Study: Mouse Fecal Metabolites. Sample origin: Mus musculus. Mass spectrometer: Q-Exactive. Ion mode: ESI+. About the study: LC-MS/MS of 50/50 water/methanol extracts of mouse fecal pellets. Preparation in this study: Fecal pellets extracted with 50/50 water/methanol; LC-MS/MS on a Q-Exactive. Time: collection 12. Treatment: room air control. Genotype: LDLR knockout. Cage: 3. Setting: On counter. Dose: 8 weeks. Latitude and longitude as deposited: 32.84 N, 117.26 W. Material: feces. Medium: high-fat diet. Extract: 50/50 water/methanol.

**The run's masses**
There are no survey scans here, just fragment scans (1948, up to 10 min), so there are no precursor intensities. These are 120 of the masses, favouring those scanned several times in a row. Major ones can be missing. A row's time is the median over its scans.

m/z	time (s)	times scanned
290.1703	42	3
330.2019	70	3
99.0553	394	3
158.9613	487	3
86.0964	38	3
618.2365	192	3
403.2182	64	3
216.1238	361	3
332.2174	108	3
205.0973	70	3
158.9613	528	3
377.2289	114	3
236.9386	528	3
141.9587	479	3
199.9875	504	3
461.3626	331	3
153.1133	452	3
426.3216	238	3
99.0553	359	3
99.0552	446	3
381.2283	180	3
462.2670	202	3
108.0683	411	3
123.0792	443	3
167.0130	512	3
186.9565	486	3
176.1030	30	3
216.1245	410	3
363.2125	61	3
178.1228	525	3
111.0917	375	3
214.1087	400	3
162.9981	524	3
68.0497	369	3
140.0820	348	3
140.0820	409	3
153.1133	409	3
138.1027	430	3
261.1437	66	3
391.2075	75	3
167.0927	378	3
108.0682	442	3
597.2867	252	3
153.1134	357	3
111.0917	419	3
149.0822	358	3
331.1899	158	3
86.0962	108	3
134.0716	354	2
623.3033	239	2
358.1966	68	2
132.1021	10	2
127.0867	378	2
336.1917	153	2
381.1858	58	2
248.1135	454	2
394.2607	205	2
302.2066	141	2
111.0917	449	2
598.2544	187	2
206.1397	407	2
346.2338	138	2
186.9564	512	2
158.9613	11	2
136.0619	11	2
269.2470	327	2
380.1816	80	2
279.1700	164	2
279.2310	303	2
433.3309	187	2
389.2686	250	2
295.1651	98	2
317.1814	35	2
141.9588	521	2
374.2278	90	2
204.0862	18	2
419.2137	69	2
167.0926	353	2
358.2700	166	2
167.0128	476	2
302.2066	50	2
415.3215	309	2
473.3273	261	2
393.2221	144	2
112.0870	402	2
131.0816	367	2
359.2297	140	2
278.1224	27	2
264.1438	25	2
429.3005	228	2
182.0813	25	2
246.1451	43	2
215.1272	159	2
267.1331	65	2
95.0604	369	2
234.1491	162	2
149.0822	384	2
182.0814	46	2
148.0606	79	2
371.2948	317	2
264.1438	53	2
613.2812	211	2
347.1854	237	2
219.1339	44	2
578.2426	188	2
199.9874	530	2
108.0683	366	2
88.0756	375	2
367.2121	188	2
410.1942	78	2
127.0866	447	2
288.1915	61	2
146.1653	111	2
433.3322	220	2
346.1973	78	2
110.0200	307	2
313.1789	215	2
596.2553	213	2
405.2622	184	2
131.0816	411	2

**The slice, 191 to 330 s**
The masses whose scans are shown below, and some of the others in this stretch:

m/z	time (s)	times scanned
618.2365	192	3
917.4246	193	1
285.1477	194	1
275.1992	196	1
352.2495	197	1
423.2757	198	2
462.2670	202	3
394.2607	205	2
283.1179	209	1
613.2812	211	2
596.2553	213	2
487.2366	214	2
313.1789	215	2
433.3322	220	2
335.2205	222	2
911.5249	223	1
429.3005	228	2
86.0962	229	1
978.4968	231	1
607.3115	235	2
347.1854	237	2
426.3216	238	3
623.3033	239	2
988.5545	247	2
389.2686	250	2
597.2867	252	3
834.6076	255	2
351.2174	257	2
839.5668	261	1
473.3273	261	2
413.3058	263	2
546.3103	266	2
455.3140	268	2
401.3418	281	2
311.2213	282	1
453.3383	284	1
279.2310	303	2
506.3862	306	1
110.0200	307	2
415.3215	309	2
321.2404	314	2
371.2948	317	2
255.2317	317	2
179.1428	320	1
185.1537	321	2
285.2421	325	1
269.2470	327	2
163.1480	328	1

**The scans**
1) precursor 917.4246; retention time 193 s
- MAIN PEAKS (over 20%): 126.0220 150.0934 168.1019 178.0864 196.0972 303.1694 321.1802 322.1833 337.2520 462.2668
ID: No confident match or formula.

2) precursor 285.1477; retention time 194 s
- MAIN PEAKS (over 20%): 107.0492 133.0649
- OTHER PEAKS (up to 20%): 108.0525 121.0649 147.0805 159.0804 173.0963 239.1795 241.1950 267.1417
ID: Fragments: 133.0649 C9H9O+, 107.0492 C7H7O+. Composition C18H21O3+; not identified further.

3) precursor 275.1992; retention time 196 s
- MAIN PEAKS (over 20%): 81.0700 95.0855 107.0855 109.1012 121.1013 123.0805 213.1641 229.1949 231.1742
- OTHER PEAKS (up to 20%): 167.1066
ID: Peaks explained: 121.1013 C9H13+, 95.0855 C7H11+. Composition C18H27O2+; not identified further.

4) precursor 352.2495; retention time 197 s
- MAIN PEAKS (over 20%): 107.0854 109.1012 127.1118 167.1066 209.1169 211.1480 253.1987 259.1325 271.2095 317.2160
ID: Fragment formulas: 167.1066 C10H15O2+, 107.0854 C8H11+. Likely formula C20H30O4 ([M+NH4]+, ion C20H34NO4+).

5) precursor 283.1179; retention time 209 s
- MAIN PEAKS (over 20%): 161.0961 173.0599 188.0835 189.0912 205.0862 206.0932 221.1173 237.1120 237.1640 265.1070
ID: Peaks explained: 237.1120 C13H17O4+, 221.1173 C13H17O3+, 189.0912 C12H13O2+. Tentative composition C14H19O6+.

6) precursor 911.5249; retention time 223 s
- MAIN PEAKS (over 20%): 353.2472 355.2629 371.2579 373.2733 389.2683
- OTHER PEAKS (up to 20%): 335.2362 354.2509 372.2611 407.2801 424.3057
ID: Unassigned.

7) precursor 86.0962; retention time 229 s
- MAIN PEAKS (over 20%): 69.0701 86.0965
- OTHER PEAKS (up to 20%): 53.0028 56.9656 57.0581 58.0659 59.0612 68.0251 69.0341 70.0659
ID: Peaks explained: 70.0659 C4H8N+, 69.0701 C5H9+, 58.0659 C3H8N+. Likely formula C5H11N ([M+H]+, ion C5H12N+).
Chance of each structure for C5H11N [M+H]+: pentan-2-imine, CCCC(C)=N: 0.09; Piperidine, C1CCNCC1: 0.06; 2-methylbutan-1-imine, CCC(C)C=N: 0.03; none of these: 0.82

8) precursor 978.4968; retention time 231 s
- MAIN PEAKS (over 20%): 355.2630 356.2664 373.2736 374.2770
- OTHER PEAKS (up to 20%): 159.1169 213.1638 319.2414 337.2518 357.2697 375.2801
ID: Tentative composition C48H81O16S2+. The selected precursor is its M+1 isotope peak.

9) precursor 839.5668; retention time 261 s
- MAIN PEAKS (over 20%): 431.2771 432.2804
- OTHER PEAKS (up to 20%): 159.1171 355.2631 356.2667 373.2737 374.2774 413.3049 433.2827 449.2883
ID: Composition C48H80NaO10+; not identified further. Class: Steroids and steroid derivatives.

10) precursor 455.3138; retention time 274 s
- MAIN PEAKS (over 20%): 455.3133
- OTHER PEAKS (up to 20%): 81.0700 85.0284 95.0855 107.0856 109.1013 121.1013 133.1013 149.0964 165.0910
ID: Assigned product ions: 149.0964 C10H13O+, 109.1013 C8H13+, 95.0855 C7H11+. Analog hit: a known compound | COC(=O)C1(C)CCC2(C)CCC3(C)C(=C2C1)CC(=O)C1C2(C)CCC(O)C(C)(C)C2CCC13C | [M+H]+ | delta -30.0470 | -C2H6. (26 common, 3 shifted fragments) That gives C29H42O4 ([M+H]+). The scaffold is a hypothesis.

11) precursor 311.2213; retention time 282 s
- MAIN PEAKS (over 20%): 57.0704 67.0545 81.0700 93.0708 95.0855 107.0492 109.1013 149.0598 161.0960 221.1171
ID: Assigned ions: 95.0855 C7H11+, 81.0700 C6H9+. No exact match. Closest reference: FA 18:2;O ([M+H]+ 297.2424), shifted by +13.9793 (+O -H2). 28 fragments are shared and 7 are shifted. Likely C18H30O4, observed as [M+H]+. The formula is firmer than the structure.

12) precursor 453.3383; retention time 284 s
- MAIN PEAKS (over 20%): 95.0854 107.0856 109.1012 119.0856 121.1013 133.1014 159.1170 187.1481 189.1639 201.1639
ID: Formula only (level 4): ion C30H45O3+; adduct uncertain.

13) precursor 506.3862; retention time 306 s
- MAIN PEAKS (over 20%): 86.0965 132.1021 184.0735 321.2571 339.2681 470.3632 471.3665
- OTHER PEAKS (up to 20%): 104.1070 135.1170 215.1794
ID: Assigned product ions: 470.3632 C30H48NO3+, 215.1794 C16H23+, 132.1021 C6H14NO2+, 86.0965 C5H12N+. Tentative composition C30H52NO5+.
Chance of each structure for C30H51NO5 [M+H]+: leucinodeoxycholic acid, CC(C)CC(NC(=O)CCC(C)C1CCC2C3CCC4CC(O)CCC4(C)C3CC(O)C12C)C(=O)O: 0.19; Ile-DCA, CCC(C)C(NC(=O)CCC(C)C1CCC2C3CCC4CC(O)CCC4(C)C3CC(O)C12C)C(=O)O: 0.08; none of these: 0.73

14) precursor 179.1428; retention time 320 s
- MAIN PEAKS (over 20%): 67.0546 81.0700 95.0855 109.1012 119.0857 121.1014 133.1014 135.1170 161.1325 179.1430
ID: Fragments: 161.1325 C12H17+, 95.0855 C7H11+, 81.0700 C6H9+, 67.0546 C5H7+. Composition C12H19O+; not identified further.

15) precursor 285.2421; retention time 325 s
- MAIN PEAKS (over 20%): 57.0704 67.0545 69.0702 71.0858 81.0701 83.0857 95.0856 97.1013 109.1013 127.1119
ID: Peaks explained: 127.1119 C8H15O+, 109.1013 C8H13+, 95.0856 C7H11+, 83.0857 C6H11+, 69.0702 C5H9+, 57.0704 C4H9+. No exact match. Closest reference: FA 14:1 ([M+H]+ 227.2006), shifted by +58.0419 (+C3H6O). (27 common, 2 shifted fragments) Ion C17H33O3+, neutral C17H32O3. Treat the relationship as a lead only.

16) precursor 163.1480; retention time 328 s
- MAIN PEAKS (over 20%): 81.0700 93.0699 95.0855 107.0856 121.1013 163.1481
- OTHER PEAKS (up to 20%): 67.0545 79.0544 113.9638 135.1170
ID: Fragments: 121.1013 C9H13+, 107.0856 C8H11+. Composition C12H19+; not identified further. Possibly formed in the source.

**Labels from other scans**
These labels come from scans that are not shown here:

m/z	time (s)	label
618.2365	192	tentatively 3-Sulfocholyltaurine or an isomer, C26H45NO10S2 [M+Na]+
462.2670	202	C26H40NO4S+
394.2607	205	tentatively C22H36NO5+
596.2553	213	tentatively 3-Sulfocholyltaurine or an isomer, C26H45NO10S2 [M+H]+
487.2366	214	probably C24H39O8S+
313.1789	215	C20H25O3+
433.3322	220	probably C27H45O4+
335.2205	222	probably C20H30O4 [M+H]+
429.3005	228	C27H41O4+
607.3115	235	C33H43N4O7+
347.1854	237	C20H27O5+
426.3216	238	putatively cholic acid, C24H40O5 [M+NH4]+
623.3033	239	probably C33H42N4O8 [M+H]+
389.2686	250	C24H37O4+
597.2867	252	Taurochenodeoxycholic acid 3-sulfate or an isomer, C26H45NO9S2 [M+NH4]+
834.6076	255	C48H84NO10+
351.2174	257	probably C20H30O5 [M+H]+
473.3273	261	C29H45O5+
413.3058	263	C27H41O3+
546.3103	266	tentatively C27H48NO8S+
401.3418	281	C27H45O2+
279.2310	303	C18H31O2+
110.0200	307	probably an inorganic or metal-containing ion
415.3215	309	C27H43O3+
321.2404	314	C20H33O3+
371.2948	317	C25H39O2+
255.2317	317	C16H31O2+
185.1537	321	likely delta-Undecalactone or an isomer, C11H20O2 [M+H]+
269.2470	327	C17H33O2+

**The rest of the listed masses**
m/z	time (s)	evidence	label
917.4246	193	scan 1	unknown
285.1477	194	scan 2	C18H21O3+
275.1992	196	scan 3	C18H27O2+
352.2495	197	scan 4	probably C20H30O4 [M+NH4]+
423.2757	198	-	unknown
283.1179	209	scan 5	tentatively C14H19O6+
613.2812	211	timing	probably [M+NH4]+ of the molecule that gives 596.2553 (tentatively 3-Sulfocholyltaurine or an isomer)
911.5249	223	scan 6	unknown
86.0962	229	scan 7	probably C5H11N [M+H]+
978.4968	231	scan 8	perhaps an isotope peak of C48H81O16S2+
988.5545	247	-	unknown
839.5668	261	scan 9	C48H80NaO10+
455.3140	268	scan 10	probably C29H42O4 [M+H]+
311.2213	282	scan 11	probably C18H30O4 [M+H]+
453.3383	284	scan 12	C30H45O3+
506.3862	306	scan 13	tentatively C30H52NO5+
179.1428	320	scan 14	C12H19O+
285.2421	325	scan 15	probably C17H32O3 [M+H]+
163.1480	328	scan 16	C12H19+

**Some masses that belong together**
- At 213 s, 2 masses probably come from one molecule, tentatively 3-Sulfocholyltaurine or an isomer (C26H45NO10S2): 596.2553 [M+H]+ and 613.2812 [M+NH4]+.